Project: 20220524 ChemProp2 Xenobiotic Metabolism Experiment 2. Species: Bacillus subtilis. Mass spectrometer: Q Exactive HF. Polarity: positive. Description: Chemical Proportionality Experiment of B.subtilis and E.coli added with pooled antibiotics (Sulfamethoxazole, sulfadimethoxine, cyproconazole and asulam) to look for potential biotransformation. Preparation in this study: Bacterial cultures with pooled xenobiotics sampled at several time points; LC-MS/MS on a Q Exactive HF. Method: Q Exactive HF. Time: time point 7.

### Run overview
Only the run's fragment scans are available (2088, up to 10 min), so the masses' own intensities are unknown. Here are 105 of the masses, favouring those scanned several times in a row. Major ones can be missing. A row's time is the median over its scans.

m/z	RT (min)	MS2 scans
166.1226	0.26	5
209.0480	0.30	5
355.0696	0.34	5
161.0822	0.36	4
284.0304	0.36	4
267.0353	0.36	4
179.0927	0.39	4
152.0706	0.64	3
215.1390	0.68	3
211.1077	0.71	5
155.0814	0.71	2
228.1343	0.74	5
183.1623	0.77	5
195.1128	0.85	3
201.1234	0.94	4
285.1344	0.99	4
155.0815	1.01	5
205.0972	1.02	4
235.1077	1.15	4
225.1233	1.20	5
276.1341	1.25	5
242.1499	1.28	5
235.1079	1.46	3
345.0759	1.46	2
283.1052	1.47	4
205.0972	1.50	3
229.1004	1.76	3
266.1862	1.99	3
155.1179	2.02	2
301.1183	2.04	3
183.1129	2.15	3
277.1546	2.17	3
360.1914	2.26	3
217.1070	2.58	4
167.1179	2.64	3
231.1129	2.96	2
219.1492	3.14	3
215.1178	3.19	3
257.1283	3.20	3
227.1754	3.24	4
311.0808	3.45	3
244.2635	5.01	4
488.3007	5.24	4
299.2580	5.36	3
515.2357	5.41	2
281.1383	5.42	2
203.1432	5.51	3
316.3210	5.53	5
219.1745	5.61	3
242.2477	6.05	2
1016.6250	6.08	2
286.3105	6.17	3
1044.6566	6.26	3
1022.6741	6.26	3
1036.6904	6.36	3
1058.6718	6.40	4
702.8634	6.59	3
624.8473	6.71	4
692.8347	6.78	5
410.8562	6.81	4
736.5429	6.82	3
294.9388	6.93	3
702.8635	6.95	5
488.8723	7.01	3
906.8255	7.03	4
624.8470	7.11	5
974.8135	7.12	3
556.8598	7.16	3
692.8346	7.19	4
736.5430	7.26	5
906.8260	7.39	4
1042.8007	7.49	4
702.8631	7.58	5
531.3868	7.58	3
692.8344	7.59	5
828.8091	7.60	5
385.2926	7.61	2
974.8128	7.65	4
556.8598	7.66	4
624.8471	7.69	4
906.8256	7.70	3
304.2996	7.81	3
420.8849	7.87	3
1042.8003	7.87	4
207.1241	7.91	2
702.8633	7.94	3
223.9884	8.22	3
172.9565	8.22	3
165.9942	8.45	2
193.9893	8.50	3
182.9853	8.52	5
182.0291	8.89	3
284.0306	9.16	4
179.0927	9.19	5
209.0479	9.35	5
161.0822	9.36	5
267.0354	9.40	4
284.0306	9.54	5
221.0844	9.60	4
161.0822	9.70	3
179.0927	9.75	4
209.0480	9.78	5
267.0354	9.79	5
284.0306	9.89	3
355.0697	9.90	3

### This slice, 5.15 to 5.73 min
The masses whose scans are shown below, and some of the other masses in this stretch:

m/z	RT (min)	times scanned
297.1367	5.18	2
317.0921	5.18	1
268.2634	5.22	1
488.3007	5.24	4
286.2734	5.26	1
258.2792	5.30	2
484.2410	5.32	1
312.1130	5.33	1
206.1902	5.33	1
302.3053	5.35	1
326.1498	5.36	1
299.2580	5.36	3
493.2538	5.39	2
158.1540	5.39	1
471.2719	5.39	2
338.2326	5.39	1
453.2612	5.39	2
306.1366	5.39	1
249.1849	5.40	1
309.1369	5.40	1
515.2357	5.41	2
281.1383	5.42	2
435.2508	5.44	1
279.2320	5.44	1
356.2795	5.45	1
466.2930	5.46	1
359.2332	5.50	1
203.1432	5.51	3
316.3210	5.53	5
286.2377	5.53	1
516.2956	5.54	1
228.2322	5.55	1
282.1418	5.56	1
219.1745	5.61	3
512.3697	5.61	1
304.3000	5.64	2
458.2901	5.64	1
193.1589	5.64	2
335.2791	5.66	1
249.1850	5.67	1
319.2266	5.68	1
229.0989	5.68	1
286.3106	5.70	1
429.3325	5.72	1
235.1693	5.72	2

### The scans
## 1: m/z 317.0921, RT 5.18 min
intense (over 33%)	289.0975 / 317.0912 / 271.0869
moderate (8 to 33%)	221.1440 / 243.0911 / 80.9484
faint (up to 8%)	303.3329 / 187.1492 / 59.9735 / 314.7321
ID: C19H13N2O3+; most likely C19H12N2O3 as [M+H]+. No structure assigned.
Structure candidates for C19H12N2O3 [M+H]+, most likely first: 1-benzoyl-9H-pyrido[3,4-b]indole-3-carboxylic acid, O=C(O)c1cc2c([nH]c3ccccc32)c(C(=O)c2ccccc2)n1: 0.44; O=Cc1c2[nH]c3ccc(O)cc3c2cc2[nH]c3ccc(O)cc3c12: 0.07; O=Cc1c2[nH]c3ccc(O)cc3c2cc2[nH]c3c(O)cccc3c12: 0.07; O=Cc1c2[nH]c3c(O)cccc3c2cc2[nH]c3ccc(O)cc3c12: 0.05; none of these: 0.37
Peak formulas, by exact mass: 317.0912: precursor; 289.0975: C18H13N2O2+; 271.0869: C18H11N2O+; 243.0911: C17H11N2+

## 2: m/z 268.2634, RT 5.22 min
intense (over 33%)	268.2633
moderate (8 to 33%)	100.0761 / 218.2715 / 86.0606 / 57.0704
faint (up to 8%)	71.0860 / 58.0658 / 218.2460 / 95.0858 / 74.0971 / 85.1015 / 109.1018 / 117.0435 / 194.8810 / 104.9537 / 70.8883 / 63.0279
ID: The ion is C17H34NO+.
Peak formulas, by exact mass: 268.2633: precursor; 109.1018: C8H13+; 100.0761: C5H10NO+; 95.0858: C7H11+; 86.0606: C4H8NO+; 85.1015: C6H13+; 74.0971: C4H12N+; 71.0860: C5H11+; 58.0658: C3H8N+; 57.0704: C4H9+

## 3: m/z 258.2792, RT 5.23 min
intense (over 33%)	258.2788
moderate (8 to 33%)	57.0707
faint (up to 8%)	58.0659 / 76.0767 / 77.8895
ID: The ion is C16H36NO+.
Structure candidates for C16H35NO [M+H]+, most likely first: 1-(tridecylamino)propan-2-ol, CCCCCCCCCCCCCNCC(C)O: 0.12; 3-(2,4,6-trimethyldecoxy)propan-1-amine, CCCCC(C)CC(C)CC(C)COCCCN: 0.06; 3-(11-methyldodecoxy)propan-1-amine, CC(C)CCCCCCCCCCOCCCN: 0.04; none of these: 0.78
Peak formulas, by exact mass: 258.2788: precursor; 76.0767: C3H10NO+; 58.0659: C3H8N+; 57.0707: C4H9+

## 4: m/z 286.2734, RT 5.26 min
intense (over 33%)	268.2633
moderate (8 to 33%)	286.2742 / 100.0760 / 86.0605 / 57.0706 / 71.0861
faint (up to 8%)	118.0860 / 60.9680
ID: C17H36NO2+; most likely C17H35NO2 as [M+H]+. No structure assigned.
Peak formulas, by exact mass: 286.2742: precursor; 268.2633: C17H34NO+; 100.0760: C5H10NO+; 86.0605: C4H8NO+; 71.0861: C5H11+; 57.0706: C4H9+

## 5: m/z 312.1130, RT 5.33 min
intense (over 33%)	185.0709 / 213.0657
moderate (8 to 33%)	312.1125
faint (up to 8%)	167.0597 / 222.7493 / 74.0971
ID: C20H14N3O+; most likely C20H13N3O as [M+H]+. No structure assigned.
Structure candidates for C20H13N3O [M+H]+, most likely first: (1H-Indol-3-yl)(9H-pyrido[3,4-b]indol-1-yl)methanone, O=C(c1c[nH]c2ccccc12)c1nccc2c1[nH]c1ccccc12: 0.16; Marinoquinoline F, O=C(c1c[nH]c2ccccc12)c1nc2ccccc2c2cc[nH]c12: 0.10; none of these: 0.74
Peak formulas, by exact mass: 312.1125: precursor; 185.0709: C11H9N2O+; 167.0597: C11H7N2+

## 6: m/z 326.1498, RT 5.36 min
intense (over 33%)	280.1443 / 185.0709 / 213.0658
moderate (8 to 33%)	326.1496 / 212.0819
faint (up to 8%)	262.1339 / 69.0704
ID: C18H20N3O3+; most likely C18H19N3O3 as [M+H]+. No structure assigned.
Structure candidates for C18H19N3O3 [M+H]+, most likely first: CCC(C)C(NC(=O)c1cc2c(cn1)[nH]c1ccccc12)C(=O)O: 0.05; CC(C)CC(NC(=O)c1nccc2c1[nH]c1ccccc12)C(=O)O (in silico): 0.04; CC(C)CC(NC(=O)c1cc2c(cn1)[nH]c1ccccc12)C(=O)O: 0.03; none of these: 0.88
Peak formulas, by exact mass: 326.1496: precursor; 280.1443: C17H18N3O+; 262.1339: C17H16N3+; 213.0658: C12H9N2O2+; 212.0819: C12H10N3O+; 185.0709: C11H9N2O+

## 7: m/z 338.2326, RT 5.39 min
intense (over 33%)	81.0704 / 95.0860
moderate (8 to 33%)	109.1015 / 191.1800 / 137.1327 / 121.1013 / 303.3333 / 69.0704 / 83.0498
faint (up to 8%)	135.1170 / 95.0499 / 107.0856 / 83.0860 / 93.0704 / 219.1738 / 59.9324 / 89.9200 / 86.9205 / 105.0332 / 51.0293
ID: The ion is C19H32NO4+.
Peak formulas, by exact mass: 219.1738: C15H23O+; 191.1800: C14H23+; 137.1327: C10H17+; 135.1170: C10H15+; 121.1013: C9H13+; 109.1015: C8H13+; 107.0856: C8H11+; 95.0860: C7H11+; 95.0499: C6H7O+; 93.0704: C7H9+; 83.0860: C6H11+; 83.0498: C5H7O+; 81.0704: C6H9+; 69.0704: C5H9+

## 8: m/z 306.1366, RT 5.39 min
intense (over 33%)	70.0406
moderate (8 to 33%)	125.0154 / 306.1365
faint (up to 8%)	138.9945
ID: C16H21ClN3O+; most likely C16H20ClN3O as [M+H]+. No structure assigned. Class: Benzene and substituted derivatives.
Structure candidates for C16H20ClN3O [M+H]+, most likely first: CC(C)(C1CC1)C(O)(Cn1cncn1)c1ccc(Cl)cc1: 0.20; none of these: 0.80
Peak formulas, by exact mass: 306.1365: precursor; 125.0154: C7H6Cl+

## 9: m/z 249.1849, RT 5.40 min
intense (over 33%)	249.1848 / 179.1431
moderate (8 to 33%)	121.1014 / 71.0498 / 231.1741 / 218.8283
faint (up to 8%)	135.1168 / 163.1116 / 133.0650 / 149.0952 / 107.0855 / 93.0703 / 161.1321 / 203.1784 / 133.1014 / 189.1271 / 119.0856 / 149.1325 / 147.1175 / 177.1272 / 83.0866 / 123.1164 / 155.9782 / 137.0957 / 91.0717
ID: C16H25O2+; most likely C16H24O2 as [M+H]+. No structure assigned.
Peak formulas, by exact mass: 249.1848: precursor; 231.1741: C16H23O+; 189.1271: C13H17O+; 179.1431: C12H19O+; 177.1272: C12H17O+; 163.1116: C11H15O+; 161.1321: C12H17+; 149.1325: C11H17+; 147.1175: C11H15+; 135.1168: C10H15+; 133.1014: C10H13+; 133.0650: C9H9O+; 121.1014: C9H13+; 119.0856: C9H11+; 107.0855: C8H11+; 93.0703: C7H9+; 83.0866: C6H11+; 71.0498: C4H7O+

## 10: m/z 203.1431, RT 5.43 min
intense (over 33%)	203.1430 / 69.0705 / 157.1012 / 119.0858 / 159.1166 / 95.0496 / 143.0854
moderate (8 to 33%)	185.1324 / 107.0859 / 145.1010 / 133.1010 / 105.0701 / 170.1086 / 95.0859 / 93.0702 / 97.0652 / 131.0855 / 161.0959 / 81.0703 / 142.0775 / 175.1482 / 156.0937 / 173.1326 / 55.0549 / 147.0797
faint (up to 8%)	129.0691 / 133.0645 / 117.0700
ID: The ion is C14H19O+.
Peak formulas, by exact mass: 203.1430: precursor; 185.1324: C14H17+; 175.1482: C13H19+; 173.1326: C13H17+; 170.1086: C13H14+•; 161.0959: C11H13O+; 159.1166: C12H15+; 157.1012: C12H13+; 156.0937: C12H12+•; 147.0797: C10H11O+; 145.1010: C11H13+; 143.0854: C11H11+; 142.0775: C11H10+•; 133.1010: C10H13+; 133.0645: C9H9O+; 131.0855: C10H11+; 129.0691: C10H9+; 119.0858: C9H11+; 117.0700: C9H9+; 107.0859: C8H11+; 105.0701: C8H9+; 97.0652: C6H9O+; 95.0859: C7H11+; 95.0496: C6H7O+; 93.0702: C7H9+; 81.0703: C6H9+; 69.0705: C5H9+; 55.0549: C4H7+

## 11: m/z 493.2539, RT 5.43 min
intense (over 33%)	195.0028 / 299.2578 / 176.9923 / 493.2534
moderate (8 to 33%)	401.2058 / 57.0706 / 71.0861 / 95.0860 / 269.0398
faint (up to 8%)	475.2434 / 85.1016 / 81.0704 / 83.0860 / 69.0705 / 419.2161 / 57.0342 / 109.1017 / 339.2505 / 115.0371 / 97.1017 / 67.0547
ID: Lipid LPG 15:0 (C21H43O9P, [M+Na]+); chains and positions are not fixed.
Peak formulas, by exact mass: 493.2534: precursor; 475.2434: C21H41NaO8P+; 419.2161: C18H37NaO7P+; 401.2058: C18H35NaO6P+; 299.2578: C18H35O3+; 269.0398: C6H15NaO8P+; 195.0028: C3H9NaO6P+; 176.9923: C3H7NaO5P+; 95.0860: C7H11+; 85.1016: C6H13+; 83.0860: C6H11+; 81.0704: C6H9+; 71.0861: C5H11+; 69.0705: C5H9+; 57.0706: C4H9+; 57.0342: C3H5O+

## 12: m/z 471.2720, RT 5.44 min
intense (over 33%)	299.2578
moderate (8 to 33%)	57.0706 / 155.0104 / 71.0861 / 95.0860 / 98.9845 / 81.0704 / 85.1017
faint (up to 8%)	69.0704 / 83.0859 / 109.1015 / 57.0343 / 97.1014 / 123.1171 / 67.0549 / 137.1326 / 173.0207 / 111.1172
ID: Comes out with scan 11, and the two masses fit one molecule, C21H43O9P, as [M+Na]+ there and [M+H]+ here. Lipid LPG 15:0 (C21H43O9P, [M+H]+); chains and positions are not fixed.
Peak formulas, by exact mass: 299.2578: C18H35O3+; 155.0104: C3H8O5P+; 123.1171: C9H15+; 109.1015: C8H13+; 98.9845: H4O4P+; 97.1014: C7H13+; 95.0860: C7H11+; 85.1017: C6H13+; 83.0859: C6H11+; 81.0704: C6H9+; 71.0861: C5H11+; 69.0704: C5H9+; 57.0706: C4H9+; 57.0343: C3H5O+

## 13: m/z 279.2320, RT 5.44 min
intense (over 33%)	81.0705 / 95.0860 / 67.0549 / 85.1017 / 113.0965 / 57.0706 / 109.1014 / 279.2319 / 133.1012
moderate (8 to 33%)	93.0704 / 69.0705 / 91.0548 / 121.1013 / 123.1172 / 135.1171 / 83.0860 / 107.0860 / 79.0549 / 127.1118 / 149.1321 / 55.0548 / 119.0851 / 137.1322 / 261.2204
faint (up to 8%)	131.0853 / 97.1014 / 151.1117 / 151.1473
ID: The ion is C18H31O2+. Class: Fatty Acyls.
Peak formulas, by exact mass: 279.2319: precursor; 151.1473: C11H19+; 151.1117: C10H15O+; 149.1321: C11H17+; 137.1322: C10H17+; 135.1171: C10H15+; 133.1012: C10H13+; 131.0853: C10H11+; 127.1118: C8H15O+; 123.1172: C9H15+; 121.1013: C9H13+; 119.0851: C9H11+; 113.0965: C7H13O+; 109.1014: C8H13+; 107.0860: C8H11+; 97.1014: C7H13+; 95.0860: C7H11+; 93.0704: C7H9+; 91.0548: C7H7+; 85.1017: C6H13+; 83.0860: C6H11+; 81.0705: C6H9+; 79.0549: C6H7+; 69.0705: C5H9+; 67.0549: C5H7+; 57.0706: C4H9+; 55.0548: C4H7+

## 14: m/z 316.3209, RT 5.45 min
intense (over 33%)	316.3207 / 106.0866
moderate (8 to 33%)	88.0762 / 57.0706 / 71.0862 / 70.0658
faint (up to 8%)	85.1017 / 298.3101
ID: The ion is C19H42NO2+.
Peak formulas, by exact mass: 316.3207: precursor; 85.1017: C6H13+; 71.0862: C5H11+; 57.0706: C4H9+

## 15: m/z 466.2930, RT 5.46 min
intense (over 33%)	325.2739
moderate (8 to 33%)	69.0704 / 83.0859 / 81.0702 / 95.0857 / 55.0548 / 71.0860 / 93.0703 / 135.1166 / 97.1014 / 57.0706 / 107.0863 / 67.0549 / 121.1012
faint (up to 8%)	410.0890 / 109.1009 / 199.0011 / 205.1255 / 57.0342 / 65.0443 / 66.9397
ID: lysophosphatidylethanolamine; LPE 17:1; C22H44NO7P; [M+H]+. The chain is known only by its carbons and double bonds.
Peak formulas, by exact mass: 325.2739: C20H37O3+; 199.0011: C4H8O7P+; 135.1166: C10H15+; 121.1012: C9H13+; 109.1009: C8H13+; 107.0863: C8H11+; 97.1014: C7H13+; 95.0857: C7H11+; 93.0703: C7H9+; 83.0859: C6H11+; 81.0702: C6H9+; 71.0860: C5H11+; 69.0704: C5H9+; 67.0549: C5H7+; 57.0706: C4H9+; 57.0342: C3H5O+; 55.0548: C4H7+

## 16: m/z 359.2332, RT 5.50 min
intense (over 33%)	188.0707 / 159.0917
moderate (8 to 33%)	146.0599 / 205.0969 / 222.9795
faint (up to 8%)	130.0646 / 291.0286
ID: C10:0 N-Acyl Tryptophan, C21H30N2O3, [M+H]+, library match (level 2). SMILES N(C(=O)CCCCCCCCC)C(Cc1c[nH]c2ccccc12)C(=O)O.
Peak formulas, by exact mass: 205.0969: C11H13N2O2+ from *NC(Cc1c[nH]c2ccccc12)C(=O)O; 188.0707: C11H10NO2+ from *C(Cc1c[nH]c2ccccc12)C(=O)O; 159.0917: C10H11N2+ tryptophan immonium; 146.0599: C9H8NO+; 130.0646: C9H8N+ indolylmethyl (quinolinium)

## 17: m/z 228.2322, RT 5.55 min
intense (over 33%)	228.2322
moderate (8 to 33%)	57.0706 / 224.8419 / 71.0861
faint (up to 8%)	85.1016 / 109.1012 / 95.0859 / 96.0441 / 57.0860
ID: The ion is C14H30NO+.
Peak formulas, by exact mass: 228.2322: precursor; 109.1012: C8H13+; 95.0859: C7H11+; 85.1016: C6H13+; 71.0861: C5H11+; 57.0706: C4H9+

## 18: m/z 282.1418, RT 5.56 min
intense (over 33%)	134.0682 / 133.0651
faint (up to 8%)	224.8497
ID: Ion formula probably C15H21O5+. What was isolated is the M+1 isotope of that ion.

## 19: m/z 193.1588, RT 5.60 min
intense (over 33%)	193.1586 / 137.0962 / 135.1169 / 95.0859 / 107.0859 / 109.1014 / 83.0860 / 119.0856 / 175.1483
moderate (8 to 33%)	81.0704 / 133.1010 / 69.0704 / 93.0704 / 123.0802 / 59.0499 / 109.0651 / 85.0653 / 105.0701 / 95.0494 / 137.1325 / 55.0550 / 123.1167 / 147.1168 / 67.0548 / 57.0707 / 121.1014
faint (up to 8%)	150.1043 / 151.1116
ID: C13H21O+; most likely C13H20O as [M+H]+. No structure assigned.
Structure candidates for C13H20O [M+H]+, most likely first: beta-ionone, CC(=O)C=CC1=C(C)CCCC1(C)C: 0.29; 2-methyl-3-(2,6,6-trimethylcyclohex-2-en-1-yl)prop-2-enal, CC(C=O)=CC1C(C)=CCCC1(C)C: 0.04; 3a,6-dimethyl-6a-propan-2-yl-3,4-dihydro-1H-pentalen-2-one, CC1=CCC2(C)CC(=O)CC12C(C)C: 0.04; CC(C)=C1CCC2(C)CC(=O)CC12C: 0.03; none of these: 0.60
Peak formulas, by exact mass: 193.1586: precursor; 175.1483: C13H19+; 151.1116: C10H15O+; 147.1168: C11H15+; 137.1325: C10H17+; 137.0962: C9H13O+; 135.1169: C10H15+; 133.1010: C10H13+; 123.1167: C9H15+; 123.0802: C8H11O+; 121.1014: C9H13+; 119.0856: C9H11+; 109.1014: C8H13+; 109.0651: C7H9O+; 107.0859: C8H11+; 105.0701: C8H9+; 95.0859: C7H11+; 95.0494: C6H7O+; 93.0704: C7H9+; 85.0653: C5H9O+; 83.0860: C6H11+; 81.0704: C6H9+; 69.0704: C5H9+; 67.0548: C5H7+; 59.0499: C3H7O+; 57.0707: C4H9+; 55.0550: C4H7+

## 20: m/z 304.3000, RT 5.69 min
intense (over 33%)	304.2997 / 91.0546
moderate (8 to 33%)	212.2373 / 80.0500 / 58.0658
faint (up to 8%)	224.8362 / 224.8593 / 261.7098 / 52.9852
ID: [M]+ of C21H38N: Benzododecinium, CCCCCCCCCCCC[N+](C)(C)Cc1ccccc1, or an isomer much like it. Class: Benzene and substituted derivatives.
Peak formulas, by exact mass: 304.2997: precursor; 212.2373: C14H30N+; 91.0546: C7H7+; 80.0500: C5H6N+; 58.0658: C3H8N+

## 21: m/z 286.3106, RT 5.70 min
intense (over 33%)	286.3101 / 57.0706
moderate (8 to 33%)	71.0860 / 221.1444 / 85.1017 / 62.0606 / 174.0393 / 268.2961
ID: C18H40NO+; most likely C18H39NO as [M+H]+. No structure assigned.
Peak formulas, by exact mass: 286.3101: precursor; 85.1017: C6H13+; 71.0860: C5H11+; 62.0606: C2H8NO+; 57.0706: C4H9+

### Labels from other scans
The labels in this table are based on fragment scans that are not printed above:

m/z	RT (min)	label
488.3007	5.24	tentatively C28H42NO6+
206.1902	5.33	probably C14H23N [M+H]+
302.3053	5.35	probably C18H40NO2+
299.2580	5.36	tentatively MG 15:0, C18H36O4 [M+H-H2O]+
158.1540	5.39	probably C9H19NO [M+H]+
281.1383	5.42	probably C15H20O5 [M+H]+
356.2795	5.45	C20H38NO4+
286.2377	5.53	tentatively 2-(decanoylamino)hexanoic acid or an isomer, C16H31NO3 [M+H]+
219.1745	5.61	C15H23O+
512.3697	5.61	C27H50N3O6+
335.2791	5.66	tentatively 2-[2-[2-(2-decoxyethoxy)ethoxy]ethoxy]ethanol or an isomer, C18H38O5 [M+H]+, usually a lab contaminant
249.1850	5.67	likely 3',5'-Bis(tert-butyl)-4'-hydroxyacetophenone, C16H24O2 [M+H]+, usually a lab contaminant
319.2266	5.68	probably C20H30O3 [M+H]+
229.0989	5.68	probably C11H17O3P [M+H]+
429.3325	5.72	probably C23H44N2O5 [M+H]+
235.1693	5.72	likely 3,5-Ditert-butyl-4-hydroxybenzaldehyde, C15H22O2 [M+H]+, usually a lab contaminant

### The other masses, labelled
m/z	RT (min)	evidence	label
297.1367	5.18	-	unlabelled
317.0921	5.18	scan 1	probably C19H12N2O3 [M+H]+
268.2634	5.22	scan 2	C17H34NO+
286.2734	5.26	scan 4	probably C17H35NO2 [M+H]+
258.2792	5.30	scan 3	C16H36NO+
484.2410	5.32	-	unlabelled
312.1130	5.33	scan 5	probably C20H13N3O [M+H]+
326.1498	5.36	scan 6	probably C18H19N3O3 [M+H]+
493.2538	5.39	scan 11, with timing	probably [M+Na]+ of the molecule that gives 471.2719 (LPG 15:0)
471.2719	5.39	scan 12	LPG 15:0, C21H43O9P [M+H]+
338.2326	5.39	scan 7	C19H32NO4+
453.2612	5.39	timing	probably [M+H-H2O]+ of the molecule that gives 471.2719 (LPG 15:0)
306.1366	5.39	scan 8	probably C16H20ClN3O [M+H]+
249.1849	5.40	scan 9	probably C16H24O2 [M+H]+
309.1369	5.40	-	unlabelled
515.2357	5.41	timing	probably [M+2Na-H]+ of the molecule that gives 471.2719 (LPG 15:0)
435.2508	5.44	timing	probably [M+H-2H2O]+ of the molecule that gives 471.2719 (LPG 15:0)
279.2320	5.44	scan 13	C18H31O2+
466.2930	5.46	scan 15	LPE 17:1, C22H44NO7P [M+H]+
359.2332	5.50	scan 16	putatively C10:0 N-Acyl Tryptophan, C21H30N2O3 [M+H]+
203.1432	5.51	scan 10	C14H19O+
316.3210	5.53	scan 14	C19H42NO2+
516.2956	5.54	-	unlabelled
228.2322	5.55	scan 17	C14H30NO+
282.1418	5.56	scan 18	perhaps an isotope peak of C15H21O5+
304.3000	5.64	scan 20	Benzododecinium or an isomer, C21H38N [M]+, usually a lab contaminant
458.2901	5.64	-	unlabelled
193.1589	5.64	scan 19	probably C13H20O [M+H]+
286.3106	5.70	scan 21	probably C18H39NO [M+H]+

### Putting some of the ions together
- At 5.39 min, 5 masses probably come from one molecule, LPG 15:0 (C21H43O9P): 471.2719 [M+H]+, 493.2538 [M+Na]+, 453.2612 [M+H-H2O]+, 435.2508 [M+H-2H2O]+ and 515.2357 [M+2Na-H]+.